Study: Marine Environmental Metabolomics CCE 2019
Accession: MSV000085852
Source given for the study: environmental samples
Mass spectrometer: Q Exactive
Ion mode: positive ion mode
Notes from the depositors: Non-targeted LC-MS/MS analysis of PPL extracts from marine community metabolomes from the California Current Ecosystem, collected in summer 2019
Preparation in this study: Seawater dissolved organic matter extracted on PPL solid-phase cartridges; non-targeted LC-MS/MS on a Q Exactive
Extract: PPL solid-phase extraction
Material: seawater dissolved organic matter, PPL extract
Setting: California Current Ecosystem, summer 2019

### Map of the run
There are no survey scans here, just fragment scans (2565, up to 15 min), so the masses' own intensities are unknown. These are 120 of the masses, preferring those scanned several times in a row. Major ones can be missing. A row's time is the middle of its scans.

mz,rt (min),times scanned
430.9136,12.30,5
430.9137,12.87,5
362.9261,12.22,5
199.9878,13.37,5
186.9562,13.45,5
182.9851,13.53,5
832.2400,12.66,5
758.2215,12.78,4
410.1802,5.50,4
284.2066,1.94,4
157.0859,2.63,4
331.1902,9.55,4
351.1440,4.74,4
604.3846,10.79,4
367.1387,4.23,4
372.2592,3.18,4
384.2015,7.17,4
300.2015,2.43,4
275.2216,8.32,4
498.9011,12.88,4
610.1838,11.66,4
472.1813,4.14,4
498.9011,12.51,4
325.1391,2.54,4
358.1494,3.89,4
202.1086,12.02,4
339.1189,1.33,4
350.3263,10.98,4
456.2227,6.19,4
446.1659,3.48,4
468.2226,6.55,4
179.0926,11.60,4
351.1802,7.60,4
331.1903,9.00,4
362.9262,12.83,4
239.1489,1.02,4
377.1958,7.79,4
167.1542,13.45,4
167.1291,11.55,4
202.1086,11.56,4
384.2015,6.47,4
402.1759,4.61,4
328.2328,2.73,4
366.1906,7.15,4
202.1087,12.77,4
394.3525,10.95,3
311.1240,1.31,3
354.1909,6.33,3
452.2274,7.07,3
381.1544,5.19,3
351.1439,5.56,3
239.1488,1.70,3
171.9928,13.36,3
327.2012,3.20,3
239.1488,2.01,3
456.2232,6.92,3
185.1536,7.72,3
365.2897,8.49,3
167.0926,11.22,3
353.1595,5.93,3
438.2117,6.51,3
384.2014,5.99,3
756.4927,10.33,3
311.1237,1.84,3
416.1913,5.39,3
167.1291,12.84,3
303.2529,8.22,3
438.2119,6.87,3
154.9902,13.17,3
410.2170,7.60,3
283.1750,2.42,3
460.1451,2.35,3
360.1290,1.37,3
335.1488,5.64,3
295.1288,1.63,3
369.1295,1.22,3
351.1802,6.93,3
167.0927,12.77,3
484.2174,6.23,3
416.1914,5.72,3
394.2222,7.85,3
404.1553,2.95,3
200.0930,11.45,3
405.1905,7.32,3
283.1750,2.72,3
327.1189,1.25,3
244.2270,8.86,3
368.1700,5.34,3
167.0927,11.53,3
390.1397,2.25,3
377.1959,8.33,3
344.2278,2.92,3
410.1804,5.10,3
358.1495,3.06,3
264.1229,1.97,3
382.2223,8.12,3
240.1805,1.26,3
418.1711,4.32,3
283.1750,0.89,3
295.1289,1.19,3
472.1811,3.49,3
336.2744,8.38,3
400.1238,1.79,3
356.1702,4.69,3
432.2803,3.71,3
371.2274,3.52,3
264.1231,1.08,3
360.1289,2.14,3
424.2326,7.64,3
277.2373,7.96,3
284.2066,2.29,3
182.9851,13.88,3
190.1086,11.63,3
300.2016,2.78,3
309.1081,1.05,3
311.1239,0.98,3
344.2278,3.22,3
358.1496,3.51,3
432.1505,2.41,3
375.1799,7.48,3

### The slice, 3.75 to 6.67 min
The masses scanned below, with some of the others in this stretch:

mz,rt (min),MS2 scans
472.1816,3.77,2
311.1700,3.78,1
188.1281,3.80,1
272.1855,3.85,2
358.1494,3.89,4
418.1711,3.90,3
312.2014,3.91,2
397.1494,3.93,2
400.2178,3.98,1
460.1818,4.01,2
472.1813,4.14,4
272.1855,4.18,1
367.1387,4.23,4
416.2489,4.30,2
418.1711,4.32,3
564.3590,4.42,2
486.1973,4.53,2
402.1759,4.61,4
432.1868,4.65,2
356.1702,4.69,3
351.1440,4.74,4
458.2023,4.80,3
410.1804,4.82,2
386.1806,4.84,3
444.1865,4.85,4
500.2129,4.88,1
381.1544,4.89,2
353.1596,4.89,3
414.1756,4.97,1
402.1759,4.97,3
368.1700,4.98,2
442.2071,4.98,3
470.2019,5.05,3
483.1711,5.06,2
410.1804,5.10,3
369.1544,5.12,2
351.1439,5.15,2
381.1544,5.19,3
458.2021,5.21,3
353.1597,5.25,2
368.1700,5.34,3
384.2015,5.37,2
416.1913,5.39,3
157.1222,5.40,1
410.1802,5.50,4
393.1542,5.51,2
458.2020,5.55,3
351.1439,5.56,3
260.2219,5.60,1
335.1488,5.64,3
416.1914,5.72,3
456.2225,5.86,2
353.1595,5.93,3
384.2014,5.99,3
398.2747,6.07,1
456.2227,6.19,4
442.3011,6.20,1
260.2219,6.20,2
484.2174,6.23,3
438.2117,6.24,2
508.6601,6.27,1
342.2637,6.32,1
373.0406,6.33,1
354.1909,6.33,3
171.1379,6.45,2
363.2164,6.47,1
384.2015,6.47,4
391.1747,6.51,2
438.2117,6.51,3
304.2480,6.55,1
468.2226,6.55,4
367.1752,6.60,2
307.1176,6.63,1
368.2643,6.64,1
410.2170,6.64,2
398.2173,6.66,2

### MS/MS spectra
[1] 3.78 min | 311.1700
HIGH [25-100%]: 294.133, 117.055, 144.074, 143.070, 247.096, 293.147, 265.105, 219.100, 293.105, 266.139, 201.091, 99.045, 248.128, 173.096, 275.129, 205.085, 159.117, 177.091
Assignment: By mass alone: 117.055 C5H9O3+, 99.045 C5H7O2+.

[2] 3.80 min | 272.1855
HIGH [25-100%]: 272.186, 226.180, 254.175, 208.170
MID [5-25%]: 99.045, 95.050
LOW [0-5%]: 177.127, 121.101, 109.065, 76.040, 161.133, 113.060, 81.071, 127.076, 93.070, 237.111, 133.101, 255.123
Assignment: Ion C14H26NO4+, likely [M+H]+ of C14H25NO4; structure open. Estimated probability 0.98.
Peak assignments:
- 272.186: C14H26NO4+ (precursor)
- 254.175: C14H24NO3+ loss of H2O
- 226.180: C13H24NO2+ loss of CH2O2
- 208.170: C13H22NO+ loss of CH2O2 + H2O
- 177.127: C12H17O+
- 161.133: C12H17+
- 121.101: C9H13+ loss of C5H13NO4
- 109.065: C7H9O+ loss of C7H17NO3
- 99.045: C5H7O2+ loss of C9H19NO2
- 95.050: C6H7O+ loss of C8H19NO3
- 76.040: C2H6NO2+ loss of C12H20O2

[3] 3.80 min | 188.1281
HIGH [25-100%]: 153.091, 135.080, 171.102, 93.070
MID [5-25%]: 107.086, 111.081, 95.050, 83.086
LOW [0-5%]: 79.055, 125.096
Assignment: Ion C9H18NO3+, likely [M+NH4]+ of C9H14O3; structure open. Estimated probability 0.96.
Candidates for C9H14O3 [M+NH4]+, with the chance of each:
- 5-(4-oxopentyl)oxolan-2-one, CC(=O)CCCC1CCC(=O)O1 0.22
- 6-(3-oxobutyl)oxan-2-one, CC(=O)CCC1CCCC(=O)O1 0.04
- something else 0.74
Peak assignments:
- 171.102: C9H15O3+ loss of NH3
- 153.091: C9H13O2+ loss of H2O + NH3
- 135.080: C9H11O+ loss of 2 H2O + NH3
- 111.081: C7H11O+ loss of C2H7NO2
- 107.086: C8H11+
- 95.050: C6H7O+
- 93.070: C7H9+
- 83.086: C6H11+ loss of C3H7NO3
- 79.055: C6H7+

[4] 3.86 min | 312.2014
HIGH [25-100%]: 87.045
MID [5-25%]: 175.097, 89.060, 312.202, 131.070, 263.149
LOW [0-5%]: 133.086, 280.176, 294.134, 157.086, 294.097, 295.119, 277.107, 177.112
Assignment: Ion C13H30NO7+, likely [M+NH4]+ of C13H26O7; structure open. Estimated probability 0.98. Likely class: Organooxygen compounds.
Candidates for C13H26O7 [M+NH4]+, with the chance of each:
- COCCOCCOCCOCCOCCOC(C)=O 0.18
- 2-methoxy-1,4,7,10,13,16-hexaoxacyclooctadecane, COC1COCCOCCOCCOCCOCCO1 0.07
- COCCOCCOCCOCCOCCOCC=O 0.03
- something else 0.72
Peak assignments:
- 312.202: C13H30NO7+ (precursor)
- 280.176: C12H26NO6+ loss of CH4O
- 133.086: C6H13O3+ loss of C7H17NO4
- 131.070: C6H11O3+
- 89.060: C4H9O2+
- 87.045: C4H7O2+

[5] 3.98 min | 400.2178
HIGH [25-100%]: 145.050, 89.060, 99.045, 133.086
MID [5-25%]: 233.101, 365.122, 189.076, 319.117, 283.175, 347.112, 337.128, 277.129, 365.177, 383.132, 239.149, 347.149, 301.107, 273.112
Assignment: Ion C16H34NO10+, likely [M+NH4]+ of C16H30O10; structure open. Estimated probability 0.93.
Candidates for C16H30O10 [M+NH4]+, with the chance of each:
- O=C(O)CCC(=O)OCCOCCOCCOCCOCCOCCO (in silico) 0.14
- O=C(O)CCOCCOCCOCCOCCOCCOCCC(=O)O 0.03
- something else 0.83
Peak assignments:
- 239.149: C10H23O6+ loss of C6H11NO4
- 189.076: C8H13O5+
- 145.050: C6H9O4+
- 133.086: C6H13O3+
- 99.045: C5H7O2+
- 89.060: C4H9O2+

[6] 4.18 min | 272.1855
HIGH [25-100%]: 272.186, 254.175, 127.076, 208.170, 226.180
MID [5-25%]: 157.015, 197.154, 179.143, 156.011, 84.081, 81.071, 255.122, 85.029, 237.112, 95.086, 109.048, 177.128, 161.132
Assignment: Ion C14H26NO4+, likely [M+H]+ of C14H25NO4; structure open. Estimated probability 0.91.
Peak assignments:
- 272.186: C14H26NO4+ (precursor)
- 254.175: C14H24NO3+ loss of H2O
- 226.180: C13H24NO2+ loss of CH2O2
- 208.170: C13H22NO+ loss of CH2O2 + H2O
- 197.154: C12H21O2+ loss of C2H5NO2
- 179.143: C12H19O+ loss of C2H7NO3
- 177.128: C12H17O+
- 161.132: C12H17+
- 127.076: C7H11O2+ loss of C7H15NO2
- 95.086: C7H11+ loss of C7H15NO4
- 85.029: C4H5O2+ loss of C10H21NO2
- 84.081: C5H10N+ loss of C9H16O4
- 81.071: C6H9+ loss of C8H17NO4

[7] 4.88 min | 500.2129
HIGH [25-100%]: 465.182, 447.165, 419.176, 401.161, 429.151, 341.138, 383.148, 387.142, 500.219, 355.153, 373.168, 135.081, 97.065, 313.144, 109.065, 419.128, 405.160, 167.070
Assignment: Ion C23H34NO11+, likely [M+NH4]+ of C23H30O11; structure open.

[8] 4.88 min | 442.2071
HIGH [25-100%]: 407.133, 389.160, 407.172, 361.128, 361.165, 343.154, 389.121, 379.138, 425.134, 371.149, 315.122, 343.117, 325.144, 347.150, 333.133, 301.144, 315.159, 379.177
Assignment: Ion C21H32NO9+, likely [M+NH4]+ of C21H28O9; structure open. Estimated probability 0.92.
Peak assignments:
- 407.172: C21H27O8+ loss of H2O + NH3
- 389.160: C21H25O7+ loss of 2 H2O + NH3
- 379.177: C20H27O7+ loss of CH5NO2
- 371.149: C21H23O6+
- 361.165: C20H25O6+
- 347.150: C19H23O6+
- 343.154: C20H23O5+
- 325.144: C20H21O4+
- 315.159: C19H23O4+
- 301.144: C18H21O4+

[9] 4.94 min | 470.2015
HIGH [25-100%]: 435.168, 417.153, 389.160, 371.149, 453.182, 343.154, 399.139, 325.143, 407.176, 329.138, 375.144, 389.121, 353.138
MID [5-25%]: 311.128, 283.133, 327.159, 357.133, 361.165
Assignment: Ion C22H32NO10+, likely [M+NH4]+ of C22H28O10; structure open.

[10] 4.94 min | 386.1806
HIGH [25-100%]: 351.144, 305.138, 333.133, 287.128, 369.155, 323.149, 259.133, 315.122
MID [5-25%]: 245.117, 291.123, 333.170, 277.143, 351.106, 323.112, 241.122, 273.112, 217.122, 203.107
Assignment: Ion C18H28NO8+, likely [M+NH4]+ of C18H24O8; structure open.

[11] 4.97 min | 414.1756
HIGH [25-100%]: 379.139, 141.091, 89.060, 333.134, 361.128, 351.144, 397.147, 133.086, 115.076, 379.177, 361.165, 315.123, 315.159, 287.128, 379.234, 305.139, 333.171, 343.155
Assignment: Ion C19H28NO9+, likely [M+NH4]+ of C19H24O9; structure open. Estimated probability 0.97.
Peak assignments:
- 351.144: C18H23O7+ loss of CH5NO2
- 333.134: C18H21O6+
- 315.123: C18H19O5+
- 305.139: C17H21O5+ loss of C2H7NO4
- 287.128: C17H19O4+
- 141.091: C8H13O2+
- 133.086: C6H13O3+
- 115.076: C6H11O2+
- 89.060: C4H9O2+

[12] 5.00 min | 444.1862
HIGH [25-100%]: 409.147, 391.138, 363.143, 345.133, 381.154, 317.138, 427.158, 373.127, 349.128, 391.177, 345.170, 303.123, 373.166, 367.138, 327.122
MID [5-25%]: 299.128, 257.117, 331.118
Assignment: Ion C20H30NO10+, likely [M+NH4]+ of C20H26O10; structure open.

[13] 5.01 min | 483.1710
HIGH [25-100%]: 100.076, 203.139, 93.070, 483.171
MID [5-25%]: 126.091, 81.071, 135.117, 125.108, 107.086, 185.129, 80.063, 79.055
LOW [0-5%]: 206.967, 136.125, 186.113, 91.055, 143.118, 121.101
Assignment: Ranked ion formulas (unconfirmed): C22H32N2O6PS+ 0.68. The first would be C22H31N2O6PS as [M+H]+. If C22H32N2O6PS+: fragment formulas: 203.139 C9H19N2O3+, 186.113 C9H16NO3+, 185.129 C9H17N2O2+, 135.117 C10H15+, 126.091 C7H12NO+, 125.108 C7H13N2+, 107.086 C8H11+, 100.076 C5H10NO+, 93.070 C7H9+, 91.055 C7H7+, 81.071 C6H9+, 79.055 C6H7+.

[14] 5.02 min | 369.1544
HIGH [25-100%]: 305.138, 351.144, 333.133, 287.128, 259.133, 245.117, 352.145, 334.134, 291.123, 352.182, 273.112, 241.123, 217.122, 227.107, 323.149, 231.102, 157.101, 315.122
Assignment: Ion C18H25O8+, likely [M+H]+ of C18H24O8; structure open. Estimated probability 0.96.
Peak assignments:
- 351.144: C18H23O7+ loss of H2O
- 333.133: C18H21O6+ loss of 2 H2O
- 323.149: C17H23O6+ loss of CH2O2
- 291.123: C16H19O5+ loss of C2H6O3
- 273.112: C16H17O4+
- 245.117: C15H17O3+ loss of C3H8O5
- 241.123: C16H17O2+
- 231.102: C14H15O3+ loss of C4H10O5
- 227.107: C15H15O2+
- 217.122: C14H17O2+ loss of C4H8O6
- 157.101: C12H13+

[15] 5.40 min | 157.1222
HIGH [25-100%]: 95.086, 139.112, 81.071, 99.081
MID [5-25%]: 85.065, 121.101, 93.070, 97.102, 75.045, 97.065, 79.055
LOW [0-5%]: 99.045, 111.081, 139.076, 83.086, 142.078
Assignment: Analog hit: gamma-Decalactone | CCCCCCC1CCC(=O)O1 | [M+H]+ | delta -14.0157 | -CH2. Formula C9H16O2, [M+H]+. Suggests one CH2 fewer (demethylated form or lower homolog). The formula is firmer than the structure.
Peak assignments:
- 139.112: C9H15O+ loss of H2O
- 121.101: C9H13+ loss of 2 H2O
- 111.081: C7H11O+ loss of C2H6O
- 99.081: C6H11O+ loss of C3H6O
- 97.102: C7H13+ loss of C2H4O2
- 97.065: C6H9O+ loss of C3H8O
- 95.086: C7H11+ loss of C2H6O2
- 93.070: C7H9+
- 85.065: C5H9O+ loss of C4H8O
- 83.086: C6H11+ loss of C3H6O2
- 81.071: C6H9+ loss of C3H8O2
- 79.055: C6H7+

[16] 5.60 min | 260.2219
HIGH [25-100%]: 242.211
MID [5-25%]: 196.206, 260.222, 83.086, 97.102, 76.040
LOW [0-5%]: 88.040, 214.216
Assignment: Ion C14H30NO3+, likely [M+H]+ of C14H29NO3; structure open. Estimated probability 0.99. Likely class: Carboxylic acids and derivatives.
Candidates for C14H29NO3 [M+H]+, with the chance of each:
- 2-(2-hydroxydodecylamino)acetic acid, CCCCCCCCCCC(O)CNCC(=O)O 0.20
- something else 0.80
Peak assignments:
- 260.222: C14H30NO3+ (precursor)
- 242.211: C14H28NO2+ loss of H2O
- 196.206: C13H26N+ loss of CH2O2 + H2O
- 97.102: C7H13+ loss of C7H17NO3
- 88.040: C3H6NO2+ loss of C11H24O
- 83.086: C6H11+ loss of C8H19NO3
- 76.040: C2H6NO2+ loss of C12H24O

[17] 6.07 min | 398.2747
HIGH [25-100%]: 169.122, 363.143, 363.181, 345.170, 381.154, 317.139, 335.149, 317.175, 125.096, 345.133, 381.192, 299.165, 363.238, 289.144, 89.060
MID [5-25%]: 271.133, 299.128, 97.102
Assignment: Ion C18H40NO8+, likely [M+NH4]+ of C18H36O8; structure open. Much of the strong signal is not assigned to this ion.

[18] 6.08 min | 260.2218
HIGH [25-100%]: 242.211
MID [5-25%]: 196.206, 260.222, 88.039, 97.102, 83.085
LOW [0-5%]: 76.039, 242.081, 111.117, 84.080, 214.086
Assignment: Ion C14H30NO3+, likely [M+H]+ of C14H29NO3; structure open. Estimated probability 0.99.
Candidates for C14H29NO3 [M+H]+, with the chance of each:
- 2-(2-hydroxydodecylamino)acetic acid, CCCCCCCCCCC(O)CNCC(=O)O 0.21
- something else 0.79
Peak assignments:
- 260.222: C14H30NO3+ (precursor)
- 242.211: C14H28NO2+ loss of H2O
- 196.206: C13H26N+ loss of CH2O2 + H2O
- 97.102: C7H13+ loss of C7H17NO3
- 88.039: C3H6NO2+ loss of C11H24O
- 83.085: C6H11+ loss of C8H19NO3

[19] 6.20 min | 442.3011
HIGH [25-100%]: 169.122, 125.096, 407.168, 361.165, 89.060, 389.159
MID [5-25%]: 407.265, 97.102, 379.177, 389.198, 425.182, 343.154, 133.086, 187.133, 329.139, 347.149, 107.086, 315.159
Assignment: Ion formula probably C20H44NO9+. The call may need more than this one scan. Estimated probability 0.64.
Peak assignments:
- 407.265: C20H39O8+ loss of H2O + NH3
- 187.133: C10H19O3+
- 169.122: C10H17O2+
- 133.086: C6H13O3+
- 125.096: C8H13O+
- 107.086: C8H11+
- 97.102: C7H13+
- 89.060: C4H9O2+

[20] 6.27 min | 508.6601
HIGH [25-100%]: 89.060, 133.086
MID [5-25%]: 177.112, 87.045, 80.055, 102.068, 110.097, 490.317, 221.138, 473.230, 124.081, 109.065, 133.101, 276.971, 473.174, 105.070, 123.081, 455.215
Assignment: By mass alone: 133.086 C6H13O3+, 123.081 C8H11O+, 110.097 C7H12N+, 109.065 C7H9O+, 105.070 C8H9+, 89.060 C4H9O2+, 87.045 C4H7O2+. Often a marker: 133.086 (polyethylene glycol unit), 89.060 (polyethylene glycol unit); isomers are possible.

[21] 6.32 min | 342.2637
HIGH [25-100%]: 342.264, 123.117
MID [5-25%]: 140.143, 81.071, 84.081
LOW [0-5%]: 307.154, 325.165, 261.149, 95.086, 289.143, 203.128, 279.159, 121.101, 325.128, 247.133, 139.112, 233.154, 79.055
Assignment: The ion is C19H36NO4+. Estimated probability 1.00.
Peak assignments:
- 342.264: C19H36NO4+ (precursor)
- 203.128: C10H19O4+ loss of C9H17N
- 140.143: C9H18N+
- 123.117: C9H15+
- 121.101: C9H13+
- 95.086: C7H11+
- 84.081: C5H10N+
- 81.071: C6H9+

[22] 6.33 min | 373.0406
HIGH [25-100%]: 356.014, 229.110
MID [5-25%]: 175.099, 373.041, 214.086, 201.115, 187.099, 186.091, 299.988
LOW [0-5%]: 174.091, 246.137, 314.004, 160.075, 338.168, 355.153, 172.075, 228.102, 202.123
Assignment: Neutral losses: NH3 to 356.014.

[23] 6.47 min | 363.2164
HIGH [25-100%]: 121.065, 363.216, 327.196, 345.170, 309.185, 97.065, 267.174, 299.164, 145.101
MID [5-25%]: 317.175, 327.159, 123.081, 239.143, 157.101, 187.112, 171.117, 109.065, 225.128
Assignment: [M+H]+ of C21H30O5: Hydrocortisone, CC12CCC(=O)C=C1CCC1C2C(O)CC2(C)C1CCC2(O)C(=O)CO, or an isomer much like it. Estimated probability 0.93.
Candidates for C21H30O5 [M+H]+, with the chance of each:
- Hydrocortisone, CC12CCC(=O)C=C1CCC1C2C(O)CC2(C)C1CCC2(O)C(=O)CO 0.42
- CC12CCC(=O)C=C1CCC1C2C(O)CC2(C=O)C(C(O)CO)CCC12 0.11
- CC12CCC(=O)C=C1CCC1(O)C2CCC2(C)C1CCC2(O)C(=O)CO 0.11
- CC12CCC(=O)CC1=CCC1C2C(O)CC2(C)C1CC(O)C2C(=O)CO 0.09
- CC12CCC(=O)C=C1CCC1C2C(O)(O)CC2(C)C(C(=O)CO)CCC12 0.08
- something else 0.19
Peak assignments:
- 363.216: C21H31O5+ (precursor)
- 327.196: C21H27O3+ loss of 2 H2O
- 317.175: C19H25O4+ loss of C2H6O
- 267.174: C19H23O+
- 187.112: C13H15O+ loss of C8H16O4
- 171.117: C13H15+ loss of C8H16O5
- 157.101: C12H13+
- 145.101: C11H13+
- 123.081: C8H11O+
- 121.065: C8H9O+
- 109.065: C7H9O+
- 97.065: C6H9O+

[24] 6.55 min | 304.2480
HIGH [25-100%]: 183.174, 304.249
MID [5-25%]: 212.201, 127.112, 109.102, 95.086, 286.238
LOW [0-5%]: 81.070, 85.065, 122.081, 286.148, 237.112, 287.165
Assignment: Ion formula probably C16H34NO4+. Estimated probability 0.79.
Candidates for C16H33NO4 [M+H]+, with the chance of each:
- CCCCCCCC(=O)CCCC[N+]([O-])(CCO)CCO (in silico) 0.10
- something else 0.90
Peak assignments:
- 304.249: C16H34NO4+ (precursor)
- 286.238: C16H32NO3+ loss of H2O
- 212.201: C13H26NO+ loss of C3H8O3
- 183.174: C12H23O+ loss of C4H11NO3
- 127.112: C8H15O+ loss of C8H19NO3
- 109.102: C8H13+
- 95.086: C7H11+

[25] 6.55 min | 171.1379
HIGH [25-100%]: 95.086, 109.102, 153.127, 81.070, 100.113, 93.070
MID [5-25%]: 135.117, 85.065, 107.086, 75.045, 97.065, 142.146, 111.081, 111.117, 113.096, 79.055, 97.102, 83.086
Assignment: Ion C10H19O2+, likely [M+H]+ of C10H18O2; structure open. Estimated probability 0.96.
Candidates for C10H18O2 [M+H]+, with the chance of each:
- 3-propan-2-ylheptane-2,6-dione, CC(=O)CCC(C(C)=O)C(C)C 0.17
- delta-Decalactone, CCCCCC1CCCC(=O)O1 0.08
- decane-2,9-dione, CC(=O)CCCCCCC(C)=O 0.04
- something else 0.71
Peak assignments:
- 153.127: C10H17O+ loss of H2O
- 135.117: C10H15+ loss of 2 H2O
- 113.096: C7H13O+ loss of C3H6O
- 111.117: C8H15+ loss of C2H4O2
- 111.081: C7H11O+ loss of C3H8O
- 109.102: C8H13+ loss of C2H6O2
- 107.086: C8H11+
- 97.102: C7H13+ loss of C3H6O2
- 97.065: C6H9O+ loss of C4H10O
- 95.086: C7H11+ loss of C3H8O2
- 93.070: C7H9+
- 85.065: C5H9O+ loss of C5H10O
- 83.086: C6H11+ loss of C4H8O2
- 81.070: C6H9+ loss of C4H10O2
- 79.055: C6H7+
- 75.045: C3H7O2+ loss of C7H12

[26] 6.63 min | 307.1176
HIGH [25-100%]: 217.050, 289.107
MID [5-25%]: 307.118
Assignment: Ion C16H19O6+, likely [M+H]+ of C16H18O6; structure open. Estimated probability 0.94.
Peak assignments:
- 307.118: C16H19O6+ (precursor)
- 289.107: C16H17O5+ loss of H2O
- 217.050: C12H9O4+ loss of C4H10O2

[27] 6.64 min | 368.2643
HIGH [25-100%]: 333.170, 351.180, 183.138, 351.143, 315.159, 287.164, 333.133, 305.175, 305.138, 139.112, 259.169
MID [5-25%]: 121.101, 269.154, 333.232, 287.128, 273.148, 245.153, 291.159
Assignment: Ion formula probably C17H38NO7+. The call may need more than this one scan. Much of the strong signal is not assigned to this ion.

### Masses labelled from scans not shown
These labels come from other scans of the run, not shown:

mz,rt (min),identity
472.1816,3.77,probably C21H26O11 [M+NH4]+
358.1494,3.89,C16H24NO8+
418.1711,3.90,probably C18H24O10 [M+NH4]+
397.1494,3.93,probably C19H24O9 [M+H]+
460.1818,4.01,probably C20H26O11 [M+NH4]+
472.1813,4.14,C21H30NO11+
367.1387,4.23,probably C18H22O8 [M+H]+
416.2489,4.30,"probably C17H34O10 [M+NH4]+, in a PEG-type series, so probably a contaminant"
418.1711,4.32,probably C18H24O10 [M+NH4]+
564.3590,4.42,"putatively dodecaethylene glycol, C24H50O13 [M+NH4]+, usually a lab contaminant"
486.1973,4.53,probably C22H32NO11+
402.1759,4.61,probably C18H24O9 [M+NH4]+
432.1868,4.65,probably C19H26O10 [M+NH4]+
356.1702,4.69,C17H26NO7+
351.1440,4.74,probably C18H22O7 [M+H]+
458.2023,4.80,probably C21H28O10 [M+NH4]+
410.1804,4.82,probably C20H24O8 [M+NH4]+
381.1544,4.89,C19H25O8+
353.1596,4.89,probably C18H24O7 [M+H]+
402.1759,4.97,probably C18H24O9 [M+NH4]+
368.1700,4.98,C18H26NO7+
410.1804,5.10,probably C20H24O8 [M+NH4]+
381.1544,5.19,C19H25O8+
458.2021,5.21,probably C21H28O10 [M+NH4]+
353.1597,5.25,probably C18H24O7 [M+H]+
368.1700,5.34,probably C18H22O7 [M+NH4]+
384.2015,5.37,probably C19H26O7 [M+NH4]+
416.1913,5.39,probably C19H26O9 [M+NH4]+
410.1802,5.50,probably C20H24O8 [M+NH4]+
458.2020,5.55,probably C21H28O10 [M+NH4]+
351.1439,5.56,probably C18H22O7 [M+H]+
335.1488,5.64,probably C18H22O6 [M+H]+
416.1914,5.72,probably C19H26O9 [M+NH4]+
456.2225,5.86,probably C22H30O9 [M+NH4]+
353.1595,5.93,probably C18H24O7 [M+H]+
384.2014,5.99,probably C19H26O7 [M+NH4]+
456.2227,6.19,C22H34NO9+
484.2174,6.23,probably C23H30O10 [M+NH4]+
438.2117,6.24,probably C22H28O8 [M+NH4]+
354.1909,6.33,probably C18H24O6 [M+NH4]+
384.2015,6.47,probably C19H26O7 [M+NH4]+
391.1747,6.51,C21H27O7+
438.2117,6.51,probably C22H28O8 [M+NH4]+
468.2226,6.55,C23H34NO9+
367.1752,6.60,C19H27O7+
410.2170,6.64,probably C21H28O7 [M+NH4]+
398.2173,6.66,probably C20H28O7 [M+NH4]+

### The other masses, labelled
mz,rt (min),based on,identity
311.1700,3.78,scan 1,unknown
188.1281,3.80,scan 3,probably C9H14O3 [M+NH4]+
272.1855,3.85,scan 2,probably C14H25NO4 [M+H]+
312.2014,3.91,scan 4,probably C13H26O7 [M+NH4]+
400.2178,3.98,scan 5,probably C16H30O10 [M+NH4]+
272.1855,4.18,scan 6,probably C14H25NO4 [M+H]+
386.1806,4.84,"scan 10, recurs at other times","probably C18H24O8 [M+NH4]+ (perhaps background, or a peak's tail)"
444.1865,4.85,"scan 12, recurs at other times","probably C20H26O10 [M+NH4]+ (perhaps background, or a peak's tail)"
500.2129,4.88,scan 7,probably C23H30O11 [M+NH4]+
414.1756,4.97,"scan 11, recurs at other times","probably C19H24O9 [M+NH4]+ (perhaps background, or a peak's tail)"
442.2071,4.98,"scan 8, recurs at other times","probably C21H28O9 [M+NH4]+ (perhaps background, or a peak's tail)"
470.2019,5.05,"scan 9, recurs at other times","probably C22H28O10 [M+NH4]+ (perhaps background, or a peak's tail)"
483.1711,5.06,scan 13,unknown
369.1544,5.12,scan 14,probably C18H24O8 [M+H]+
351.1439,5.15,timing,probably [M+H-H2O]+ of the molecule that gives 369.1544 (C18H24O8)
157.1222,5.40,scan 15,probably C9H16O2 [M+H]+
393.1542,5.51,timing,probably [M+H]+ of the molecule that gives 410.1802 (C20H24O8)
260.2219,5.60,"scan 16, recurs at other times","probably C14H29NO3 [M+H]+ (perhaps background, or a peak's tail)"
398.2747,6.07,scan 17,probably C18H36O8 [M+NH4]+ (the spectrum may be mixed)
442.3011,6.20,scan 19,tentatively C20H44NO9+
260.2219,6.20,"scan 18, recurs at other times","probably C14H29NO3 [M+H]+ (perhaps background, or a peak's tail)"
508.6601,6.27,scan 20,unknown
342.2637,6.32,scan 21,C19H36NO4+
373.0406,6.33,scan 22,unknown
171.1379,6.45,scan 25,probably C10H18O2 [M+H]+
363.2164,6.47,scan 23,"Hydrocortisone or an isomer, C21H30O5 [M+H]+"
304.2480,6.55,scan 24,tentatively C16H34NO4+
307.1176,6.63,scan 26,probably C16H18O6 [M+H]+
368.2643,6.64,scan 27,tentatively C17H38NO7+ (the spectrum may be mixed)

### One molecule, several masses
- At 5.12 min, 2 masses probably come from one molecule, C18H24O8: 369.1544 [M+H]+ and 351.1439 [M+H-H2O]+.
- At 5.50 min, 2 masses probably come from one molecule, C20H24O8: 410.1802 [M+NH4]+ and 393.1542 [M+H]+.